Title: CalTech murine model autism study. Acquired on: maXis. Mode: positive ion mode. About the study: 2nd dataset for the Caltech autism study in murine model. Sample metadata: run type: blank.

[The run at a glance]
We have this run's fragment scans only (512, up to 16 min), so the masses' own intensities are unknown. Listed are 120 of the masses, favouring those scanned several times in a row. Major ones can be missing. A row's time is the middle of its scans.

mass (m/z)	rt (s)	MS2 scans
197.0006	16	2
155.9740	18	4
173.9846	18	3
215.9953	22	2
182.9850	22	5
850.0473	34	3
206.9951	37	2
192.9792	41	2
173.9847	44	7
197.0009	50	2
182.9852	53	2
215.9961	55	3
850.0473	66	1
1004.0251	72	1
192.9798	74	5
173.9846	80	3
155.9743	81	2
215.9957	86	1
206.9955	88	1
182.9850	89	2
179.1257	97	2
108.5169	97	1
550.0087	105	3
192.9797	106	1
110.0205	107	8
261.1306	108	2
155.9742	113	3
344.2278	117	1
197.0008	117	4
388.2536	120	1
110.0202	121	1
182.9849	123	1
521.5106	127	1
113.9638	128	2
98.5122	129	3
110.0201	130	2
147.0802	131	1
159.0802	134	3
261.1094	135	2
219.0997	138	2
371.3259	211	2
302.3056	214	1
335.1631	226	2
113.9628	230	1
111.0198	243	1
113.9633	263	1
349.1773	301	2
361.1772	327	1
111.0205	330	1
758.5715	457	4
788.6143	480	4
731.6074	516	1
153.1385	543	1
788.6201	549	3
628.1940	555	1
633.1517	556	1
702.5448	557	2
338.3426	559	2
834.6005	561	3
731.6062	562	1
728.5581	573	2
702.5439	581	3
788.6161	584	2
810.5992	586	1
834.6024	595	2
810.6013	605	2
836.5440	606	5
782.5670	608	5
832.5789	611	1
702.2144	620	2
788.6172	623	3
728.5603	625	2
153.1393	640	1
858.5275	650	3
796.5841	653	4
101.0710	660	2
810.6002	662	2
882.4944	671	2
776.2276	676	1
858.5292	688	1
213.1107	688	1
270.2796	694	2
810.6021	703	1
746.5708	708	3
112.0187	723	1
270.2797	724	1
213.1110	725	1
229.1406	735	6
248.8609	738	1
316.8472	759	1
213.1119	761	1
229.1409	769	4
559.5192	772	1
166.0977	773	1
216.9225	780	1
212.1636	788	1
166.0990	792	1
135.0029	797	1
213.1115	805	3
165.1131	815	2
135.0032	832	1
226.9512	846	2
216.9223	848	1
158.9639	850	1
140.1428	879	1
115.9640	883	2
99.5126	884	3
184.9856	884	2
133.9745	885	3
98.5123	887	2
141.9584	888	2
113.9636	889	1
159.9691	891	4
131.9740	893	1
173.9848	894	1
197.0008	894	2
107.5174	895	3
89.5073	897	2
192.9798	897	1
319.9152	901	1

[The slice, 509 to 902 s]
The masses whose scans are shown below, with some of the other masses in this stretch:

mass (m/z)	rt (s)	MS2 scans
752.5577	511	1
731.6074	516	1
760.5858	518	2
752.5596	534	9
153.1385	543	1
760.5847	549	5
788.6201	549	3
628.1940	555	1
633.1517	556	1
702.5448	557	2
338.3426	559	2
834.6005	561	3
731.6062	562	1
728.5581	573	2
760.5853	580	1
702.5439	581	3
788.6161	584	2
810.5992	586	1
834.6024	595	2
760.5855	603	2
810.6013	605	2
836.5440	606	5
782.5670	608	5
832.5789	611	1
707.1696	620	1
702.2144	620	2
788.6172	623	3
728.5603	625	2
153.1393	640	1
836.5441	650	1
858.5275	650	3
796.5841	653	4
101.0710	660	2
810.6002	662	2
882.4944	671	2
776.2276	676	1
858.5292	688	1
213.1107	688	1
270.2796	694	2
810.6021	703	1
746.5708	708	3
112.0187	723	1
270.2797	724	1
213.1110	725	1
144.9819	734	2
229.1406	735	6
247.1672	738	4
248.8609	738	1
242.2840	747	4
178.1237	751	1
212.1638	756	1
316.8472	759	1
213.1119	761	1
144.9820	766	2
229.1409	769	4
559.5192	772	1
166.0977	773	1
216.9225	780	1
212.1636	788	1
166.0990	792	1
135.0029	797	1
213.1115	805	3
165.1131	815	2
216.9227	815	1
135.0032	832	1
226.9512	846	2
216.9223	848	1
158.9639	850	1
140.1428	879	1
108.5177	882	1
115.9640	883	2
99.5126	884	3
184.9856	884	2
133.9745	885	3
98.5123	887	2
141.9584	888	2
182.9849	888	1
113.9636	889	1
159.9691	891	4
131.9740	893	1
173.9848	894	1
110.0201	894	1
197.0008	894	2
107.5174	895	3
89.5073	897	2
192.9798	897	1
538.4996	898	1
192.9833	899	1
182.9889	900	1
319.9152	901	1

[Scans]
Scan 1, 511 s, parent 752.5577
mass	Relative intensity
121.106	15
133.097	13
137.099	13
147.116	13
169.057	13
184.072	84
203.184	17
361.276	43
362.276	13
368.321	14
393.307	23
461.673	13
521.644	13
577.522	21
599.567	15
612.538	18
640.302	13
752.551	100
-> Ion formula probably C43H79NO7P+. Estimated probability 0.83. Class: Glycerophospholipids.
Peak formulas, by exact mass:
  752.551 C43H79NO7P+ (precursor)
  184.072 C5H15NO4P+
  147.116 C11H15+

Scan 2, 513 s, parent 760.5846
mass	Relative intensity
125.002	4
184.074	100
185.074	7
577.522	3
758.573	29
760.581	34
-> Level 3: PC 34:1 | C42H82NO8P | [M+H]+. Only the total of carbons and double bonds is known.

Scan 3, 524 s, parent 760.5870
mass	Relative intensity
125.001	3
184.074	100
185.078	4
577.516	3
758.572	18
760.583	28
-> Fragments are those of a phosphatidylcholine. Mass fits PC 34:1, C42H82NO8P, as [M+H]+. Sum composition; the individual chains are not resolved.

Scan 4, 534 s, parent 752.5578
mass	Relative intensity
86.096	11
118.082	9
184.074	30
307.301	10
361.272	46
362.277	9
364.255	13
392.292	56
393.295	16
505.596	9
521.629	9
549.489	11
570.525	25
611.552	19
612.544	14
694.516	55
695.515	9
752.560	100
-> Ion formula probably C43H79NO7P+. Estimated probability 0.75. Class: Glycerophospholipids.
Peak formulas, by exact mass:
  752.560 C43H79NO7P+ (precursor)
  694.516 C40H73NO6P+ (loss of C3H6O)
  612.544 C37H75NO3P+
  611.552 C38H76O3P+
  570.525 C38H68NO2+
  549.489 C35H65O4+
  361.272 C23H37O3+
  307.301 C21H39O+
  86.096 C5H12N+

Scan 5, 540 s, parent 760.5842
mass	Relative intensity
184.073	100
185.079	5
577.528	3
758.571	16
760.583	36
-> Fragments are those of a phosphatidylcholine. Mass fits PC 34:1, C42H82NO8P, as [M+H]+. Sum composition; the individual chains are not resolved.
Peak formulas, by exact mass:
  760.583 C42H83NO8P+ (precursor)
  184.073 C5H15NO4P+

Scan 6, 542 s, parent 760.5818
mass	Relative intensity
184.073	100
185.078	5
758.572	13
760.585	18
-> phosphatidylcholine; PC 34:1; C42H82NO8P; [M+H]+. Sum composition; the individual chains are not resolved.
Peak formulas, by exact mass:
  760.585 C42H83NO8P+ (precursor)
  184.073 C5H15NO4P+

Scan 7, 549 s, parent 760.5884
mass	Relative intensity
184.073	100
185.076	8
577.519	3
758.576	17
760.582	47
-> [M+H]+ of PC 34:1, C42H82NO8P (rule-based lipid annotation).
Peak formulas, by exact mass:
  760.582 C42H83NO8P+ (precursor)
  184.073 C5H15NO4P+

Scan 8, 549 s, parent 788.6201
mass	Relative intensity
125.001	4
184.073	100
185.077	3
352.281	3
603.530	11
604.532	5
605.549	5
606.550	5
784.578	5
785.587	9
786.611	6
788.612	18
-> [M+H]+ of PC 36:1, C44H86NO8P (rule-based lipid annotation). Only the total of carbons and double bonds is known.
Peak formulas, by exact mass:
  788.612 C44H87NO8P+ (precursor)
  605.549 C39H73O4+
  603.530 C39H71O4+
  184.073 C5H15NO4P+

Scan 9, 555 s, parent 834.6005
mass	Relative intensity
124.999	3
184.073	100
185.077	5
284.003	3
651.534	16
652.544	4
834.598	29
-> phosphatidylcholine; PC 40:6; C48H84NO8P; [M+H]+.
Peak formulas, by exact mass:
  834.598 C48H85NO8P+ (precursor)
  184.073 C5H15NO4P+

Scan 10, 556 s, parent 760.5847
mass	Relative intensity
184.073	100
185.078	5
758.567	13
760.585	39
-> Level 3: PC 34:1 | C42H82NO8P | [M+H]+.
Peak formulas, by exact mass:
  760.585 C42H83NO8P+ (precursor)
  184.073 C5H15NO4P+

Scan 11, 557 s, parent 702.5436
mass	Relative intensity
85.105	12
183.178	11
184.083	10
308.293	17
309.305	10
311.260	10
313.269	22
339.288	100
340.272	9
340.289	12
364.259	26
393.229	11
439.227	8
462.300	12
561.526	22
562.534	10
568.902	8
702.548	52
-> Probably PE O-34:2, C39H76NO7P, as [M+H]+. Estimated probability 0.82.
Peak formulas, by exact mass:
  702.548 C39H77NO7P+ (precursor)
  562.534 C33H73NO3P+
  561.526 C37H69O3+
  462.300 C23H45NO6P+
  364.259 C18H39NO4P+
  339.288 C21H39O3+
  308.293 C20H38NO+

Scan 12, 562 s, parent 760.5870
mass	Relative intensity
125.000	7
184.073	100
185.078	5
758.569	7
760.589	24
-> Lipid: PC 34:1 (C42H82NO8P, [M+H]+).
Peak formulas, by exact mass:
  760.589 C42H83NO8P+ (precursor)
  184.073 C5H15NO4P+
  125.000 C2H6O4P+

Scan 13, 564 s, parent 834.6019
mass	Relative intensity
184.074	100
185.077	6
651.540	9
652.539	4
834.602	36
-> PC 40:6, C48H84NO8P, [M+H]+; phosphatidylcholine by its class-specific fragments.
Peak formulas, by exact mass:
  834.602 C48H85NO8P+ (precursor)
  184.074 C5H15NO4P+

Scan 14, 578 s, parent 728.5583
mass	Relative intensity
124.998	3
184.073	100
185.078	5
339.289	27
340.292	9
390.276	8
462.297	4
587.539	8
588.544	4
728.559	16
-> Ion formula C41H79NO7P+; adduct and structure open. Estimated probability 0.98. Class: Glycerophospholipids.
Peak formulas, by exact mass:
  728.559 C41H79NO7P+ (precursor)
  587.539 C39H71O3+
  339.289 C21H39O3+
  184.073 C5H15NO4P+

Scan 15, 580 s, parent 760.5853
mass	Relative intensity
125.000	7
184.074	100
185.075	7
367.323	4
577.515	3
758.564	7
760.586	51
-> Lipid: PC 34:1 (C42H82NO8P, [M+H]+).
Peak formulas, by exact mass:
  760.586 C42H83NO8P+ (precursor)
  184.074 C5H15NO4P+
  125.000 C2H6O4P+

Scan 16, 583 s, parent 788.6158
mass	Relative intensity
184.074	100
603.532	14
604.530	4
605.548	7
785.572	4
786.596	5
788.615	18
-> PC 36:1, C44H86NO8P, [M+H]+; phosphatidylcholine by its class-specific fragments. Only the total of carbons and double bonds is known.
Peak formulas, by exact mass:
  788.615 C44H87NO8P+ (precursor)
  605.548 C39H73O4+
  604.530 C38H70NO4+
  603.532 C39H71O4+
  184.074 C5H15NO4P+

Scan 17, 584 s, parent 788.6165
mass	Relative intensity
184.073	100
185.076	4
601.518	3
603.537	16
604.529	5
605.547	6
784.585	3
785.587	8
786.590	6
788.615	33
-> Fragments are those of a phosphatidylcholine. Mass fits PC 36:1, C44H86NO8P, as [M+H]+.
Peak formulas, by exact mass:
  788.615 C44H87NO8P+ (precursor)
  605.547 C39H73O4+
  604.529 C38H70NO4+
  184.073 C5H15NO4P+

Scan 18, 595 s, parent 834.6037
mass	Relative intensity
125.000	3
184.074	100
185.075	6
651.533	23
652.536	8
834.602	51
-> Level 3: PC 40:6 | C48H84NO8P | [M+H]+.
Peak formulas, by exact mass:
  834.602 C48H85NO8P+ (precursor)
  184.074 C5H15NO4P+

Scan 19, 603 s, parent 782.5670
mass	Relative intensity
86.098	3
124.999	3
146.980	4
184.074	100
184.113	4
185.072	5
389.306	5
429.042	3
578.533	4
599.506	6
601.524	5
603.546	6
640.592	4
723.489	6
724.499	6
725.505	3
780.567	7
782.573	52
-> Ion formula C42H82NNaO8P+; adduct and structure open. Estimated probability 0.97. Class: Glycerophospholipids. Another ion of the same compound would help confirm this.
Peak formulas, by exact mass:
  782.573 C42H82NNaO8P+ (precursor)
  723.489 C39H73NaO8P+ (loss of C3H9N)
  599.506 C39H67O4+
  389.306 C25H41O3+
  146.980 C2H5NaO4P+

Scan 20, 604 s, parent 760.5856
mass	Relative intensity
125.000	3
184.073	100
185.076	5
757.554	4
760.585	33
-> C42H83NO8P+; most likely C42H82NO8P as [M+H]+. No structure assigned. Estimated probability 0.93. Class: Glycerophospholipids.
Peak formulas, by exact mass:
  760.585 C42H83NO8P+ (precursor)
  184.073 C5H15NO4P+

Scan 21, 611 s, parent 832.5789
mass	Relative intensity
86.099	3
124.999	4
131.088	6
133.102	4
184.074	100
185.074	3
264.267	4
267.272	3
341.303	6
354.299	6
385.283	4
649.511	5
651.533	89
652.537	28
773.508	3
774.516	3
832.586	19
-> Probably PC 40:7, C48H82NO8P, as [M+H]+. Estimated probability 0.85.
Peak formulas, by exact mass:
  832.586 C48H83NO8P+ (precursor)
  354.299 C21H40NO3+
  341.303 C21H41O3+
  124.999 C2H6O4P+

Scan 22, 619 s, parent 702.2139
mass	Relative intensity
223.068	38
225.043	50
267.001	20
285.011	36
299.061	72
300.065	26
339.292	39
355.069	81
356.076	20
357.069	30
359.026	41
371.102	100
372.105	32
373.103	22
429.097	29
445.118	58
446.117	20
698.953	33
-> Likely siloxane background ion. Estimated probability 0.95.

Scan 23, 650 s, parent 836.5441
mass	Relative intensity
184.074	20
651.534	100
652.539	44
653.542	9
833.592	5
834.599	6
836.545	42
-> [M+H]+ of PS 40:6, C46H78NO10P (rule-based lipid annotation).

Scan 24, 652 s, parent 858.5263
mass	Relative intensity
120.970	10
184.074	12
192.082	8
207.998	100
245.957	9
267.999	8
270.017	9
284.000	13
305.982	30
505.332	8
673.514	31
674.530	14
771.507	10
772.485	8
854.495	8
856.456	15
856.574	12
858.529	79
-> Appears at about the same time as scan 23, and the two masses fit one molecule, C46H78NO10P, as [M+H]+ there and [M+Na]+ here. A weak lead: PS 40:6, C46H78NO10P, [M+Na]+. A better scan would help confirm this. Estimated probability 0.66.
Peak formulas, by exact mass:
  858.529 C46H78NNaO10P+ (precursor)
  207.998 C3H8NNaO6P+

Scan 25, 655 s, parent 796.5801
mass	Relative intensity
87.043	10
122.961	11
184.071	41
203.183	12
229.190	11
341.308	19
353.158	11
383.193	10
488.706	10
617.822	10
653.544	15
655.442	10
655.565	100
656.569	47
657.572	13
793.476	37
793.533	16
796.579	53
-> Ion formula probably C45H83NO8P+. Estimated probability 0.75. Class: Glycerophospholipids.
Peak formulas, by exact mass:
  796.579 C45H83NO8P+ (precursor)
  655.565 C43H75O4+
  184.071 C5H15NO4P+
  87.043 C4H7O2+

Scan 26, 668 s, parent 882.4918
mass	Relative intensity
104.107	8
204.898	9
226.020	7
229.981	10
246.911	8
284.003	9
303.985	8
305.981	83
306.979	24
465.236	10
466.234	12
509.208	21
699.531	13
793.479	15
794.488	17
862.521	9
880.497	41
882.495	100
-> No confident formula. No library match.

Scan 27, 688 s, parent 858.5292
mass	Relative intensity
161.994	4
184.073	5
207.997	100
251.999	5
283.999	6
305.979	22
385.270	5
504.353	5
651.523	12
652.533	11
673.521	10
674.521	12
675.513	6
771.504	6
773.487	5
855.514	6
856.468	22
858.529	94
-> A weak lead: PS 40:6, C46H78NO10P, [M+Na]+. A better scan would help confirm this. Estimated probability 0.52.
Peak formulas, by exact mass:
  858.529 C46H78NNaO10P+ (precursor)
  207.997 C3H8NNaO6P+
  161.994 C4H5NO4P+

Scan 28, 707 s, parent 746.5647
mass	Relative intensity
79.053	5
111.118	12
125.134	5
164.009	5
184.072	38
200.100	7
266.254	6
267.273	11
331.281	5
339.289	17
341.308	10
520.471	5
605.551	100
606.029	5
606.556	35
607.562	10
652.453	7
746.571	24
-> Ion formula probably C41H81NO8P+. Estimated probability 0.87. Class: Glycerophospholipids.
Peak formulas, by exact mass:
  746.571 C41H81NO8P+ (precursor)
  605.551 C39H73O4+
  520.471 C33H62NO3+
  339.289 C21H39O3+
  331.281 C19H39O4+
  184.072 C5H15NO4P+
  164.009 C4H7NO4P+

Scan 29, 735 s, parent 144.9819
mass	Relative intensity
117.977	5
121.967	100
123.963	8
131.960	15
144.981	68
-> Likely inorganic or metal-containing ion. Estimated probability 0.80.

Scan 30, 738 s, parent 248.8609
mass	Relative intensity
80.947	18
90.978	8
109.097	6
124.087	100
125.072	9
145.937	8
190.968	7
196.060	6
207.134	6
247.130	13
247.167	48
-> Likely inorganic or metal-containing ion. A better scan would help confirm this. Estimated probability 0.62.

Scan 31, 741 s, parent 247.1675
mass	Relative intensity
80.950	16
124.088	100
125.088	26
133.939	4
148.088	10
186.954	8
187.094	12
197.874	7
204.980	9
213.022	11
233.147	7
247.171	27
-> Ion formula probably C12H19N6+. A better scan would help confirm this. Estimated probability 0.86.
Peak formulas, by exact mass:
  148.088 C8H10N3+ (loss of C4H9N3)
  124.088 C6H10N3+

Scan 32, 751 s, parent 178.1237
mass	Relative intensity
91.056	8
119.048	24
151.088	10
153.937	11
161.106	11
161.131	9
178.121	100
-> Ion formula probably C11H16NO+. A better scan would help confirm this.

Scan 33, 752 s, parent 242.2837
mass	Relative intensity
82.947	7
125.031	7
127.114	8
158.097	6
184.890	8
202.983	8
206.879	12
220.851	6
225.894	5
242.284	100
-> Ion formula probably C16H36N+.

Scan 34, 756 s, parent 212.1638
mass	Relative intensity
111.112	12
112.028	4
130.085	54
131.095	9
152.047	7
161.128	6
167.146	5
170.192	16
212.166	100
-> C12H22NO2+; most likely C12H21NO2 as [M+H]+. No structure assigned. A better scan would help confirm this. Estimated probability 0.83.
Peak formulas, by exact mass:
  212.166 C12H22NO2+ (precursor)
  130.085 C6H12NO2+ (loss of C6H10)

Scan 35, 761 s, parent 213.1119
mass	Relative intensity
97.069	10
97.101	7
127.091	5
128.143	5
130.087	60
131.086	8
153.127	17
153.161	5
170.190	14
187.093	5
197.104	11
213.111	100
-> No confident formula. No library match.

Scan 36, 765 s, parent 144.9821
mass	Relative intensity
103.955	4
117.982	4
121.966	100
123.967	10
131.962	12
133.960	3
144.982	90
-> Likely inorganic or metal-containing ion. Estimated probability 0.80.

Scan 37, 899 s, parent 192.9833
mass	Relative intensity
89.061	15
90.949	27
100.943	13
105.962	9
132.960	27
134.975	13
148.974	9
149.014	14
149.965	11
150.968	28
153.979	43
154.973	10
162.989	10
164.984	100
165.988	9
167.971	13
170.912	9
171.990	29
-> No confident formula. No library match.

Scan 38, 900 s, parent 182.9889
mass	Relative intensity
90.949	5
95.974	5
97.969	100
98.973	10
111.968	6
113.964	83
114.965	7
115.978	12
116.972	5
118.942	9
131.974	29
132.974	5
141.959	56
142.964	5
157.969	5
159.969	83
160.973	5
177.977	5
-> Likely inorganic or metal-containing ion. Estimated probability 0.80.

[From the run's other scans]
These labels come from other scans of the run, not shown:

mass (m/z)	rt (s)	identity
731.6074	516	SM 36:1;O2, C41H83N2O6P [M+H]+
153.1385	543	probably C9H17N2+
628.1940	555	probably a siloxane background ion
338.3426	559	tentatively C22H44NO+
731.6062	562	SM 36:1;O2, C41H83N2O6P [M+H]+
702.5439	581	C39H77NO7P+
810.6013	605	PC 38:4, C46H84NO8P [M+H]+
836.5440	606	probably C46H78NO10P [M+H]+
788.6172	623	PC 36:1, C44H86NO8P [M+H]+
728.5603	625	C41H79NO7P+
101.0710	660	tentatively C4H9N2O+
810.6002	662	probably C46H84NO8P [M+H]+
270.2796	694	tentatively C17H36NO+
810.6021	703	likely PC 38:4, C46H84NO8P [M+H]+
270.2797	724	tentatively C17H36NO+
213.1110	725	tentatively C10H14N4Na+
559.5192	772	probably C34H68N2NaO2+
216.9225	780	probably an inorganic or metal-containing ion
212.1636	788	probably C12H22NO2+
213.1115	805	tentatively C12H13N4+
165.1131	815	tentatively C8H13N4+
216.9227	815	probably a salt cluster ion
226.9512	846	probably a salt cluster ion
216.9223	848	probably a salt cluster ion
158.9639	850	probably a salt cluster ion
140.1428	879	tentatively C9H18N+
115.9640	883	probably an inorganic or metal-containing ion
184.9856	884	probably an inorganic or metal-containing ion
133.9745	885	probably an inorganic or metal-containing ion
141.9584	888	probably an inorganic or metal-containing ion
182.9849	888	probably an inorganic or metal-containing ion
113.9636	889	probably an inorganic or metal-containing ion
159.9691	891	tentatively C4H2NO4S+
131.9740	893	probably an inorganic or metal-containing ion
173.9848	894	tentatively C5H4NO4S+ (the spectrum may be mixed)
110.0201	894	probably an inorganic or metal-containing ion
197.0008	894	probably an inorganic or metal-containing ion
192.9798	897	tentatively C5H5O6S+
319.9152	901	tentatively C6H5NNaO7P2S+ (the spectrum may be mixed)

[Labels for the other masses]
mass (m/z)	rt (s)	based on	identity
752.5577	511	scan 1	tentatively C43H79NO7P+
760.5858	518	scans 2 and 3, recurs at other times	PC 34:1, C42H82NO8P [M+H]+ (perhaps background, or a peak's tail)
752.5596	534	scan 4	tentatively C43H79NO7P+
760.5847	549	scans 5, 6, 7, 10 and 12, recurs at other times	PC 34:1, C42H82NO8P [M+H]+ (perhaps background, or a peak's tail)
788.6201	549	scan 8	PC 36:1, C44H86NO8P [M+H]+
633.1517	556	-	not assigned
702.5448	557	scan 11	likely PE O-34:2, C39H76NO7P [M+H]+
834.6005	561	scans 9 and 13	PC 40:6, C48H84NO8P [M+H]+
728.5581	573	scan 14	C41H79NO7P+
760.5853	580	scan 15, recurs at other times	PC 34:1, C42H82NO8P [M+H]+ (perhaps background, or a peak's tail)
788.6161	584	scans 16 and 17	PC 36:1, C44H86NO8P [M+H]+
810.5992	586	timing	probably [M+Na]+ of the molecule that gives 788.6161 (PC 36:1)
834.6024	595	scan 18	PC 40:6, C48H84NO8P [M+H]+
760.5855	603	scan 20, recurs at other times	probably C42H82NO8P [M+H]+ (perhaps background, or a peak's tail)
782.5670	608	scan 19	probably C42H82NNaO8P+
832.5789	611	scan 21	likely PC 40:7, C48H82NO8P [M+H]+
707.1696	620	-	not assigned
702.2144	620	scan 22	probably a siloxane background ion
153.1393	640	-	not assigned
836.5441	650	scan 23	PS 40:6, C46H78NO10P [M+H]+
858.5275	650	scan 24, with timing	probably [M+Na]+ of the molecule that gives 836.5441 (PS 40:6)
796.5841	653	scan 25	tentatively C45H83NO8P+
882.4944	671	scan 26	not assigned
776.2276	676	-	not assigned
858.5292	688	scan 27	tentatively PS 40:6, C46H78NO10P [M+Na]+
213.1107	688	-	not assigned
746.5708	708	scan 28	tentatively C41H81NO8P+
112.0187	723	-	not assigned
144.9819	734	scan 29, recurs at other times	probably an inorganic or metal-containing ion (perhaps background, or a peak's tail)
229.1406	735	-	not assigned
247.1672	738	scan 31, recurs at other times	tentatively C12H19N6+ (perhaps background, or a peak's tail)
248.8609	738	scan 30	probably an inorganic or metal-containing ion
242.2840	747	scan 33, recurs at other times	tentatively C16H36N+ (perhaps background, or a peak's tail)
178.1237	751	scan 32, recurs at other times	tentatively C11H16NO+ (perhaps background, or a peak's tail)
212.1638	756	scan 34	probably C12H21NO2 [M+H]+
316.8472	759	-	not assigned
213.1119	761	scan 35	not assigned
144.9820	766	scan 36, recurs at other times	probably an inorganic or metal-containing ion (perhaps background, or a peak's tail)
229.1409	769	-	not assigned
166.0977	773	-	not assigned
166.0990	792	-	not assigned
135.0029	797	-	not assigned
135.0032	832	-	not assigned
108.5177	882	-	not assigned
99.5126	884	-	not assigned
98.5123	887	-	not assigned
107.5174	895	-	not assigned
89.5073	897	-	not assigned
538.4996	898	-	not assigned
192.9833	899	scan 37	not assigned
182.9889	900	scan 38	probably an inorganic or metal-containing ion

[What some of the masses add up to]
- At 584 s, 2 masses probably come from one molecule, PC 36:1 (C44H86NO8P): 788.6161 [M+H]+ and 810.5992 [M+Na]+.
- At 650 s, 2 masses probably come from one molecule, PS 40:6 (C46H78NO10P): 836.5441 [M+H]+ and 858.5275 [M+Na]+.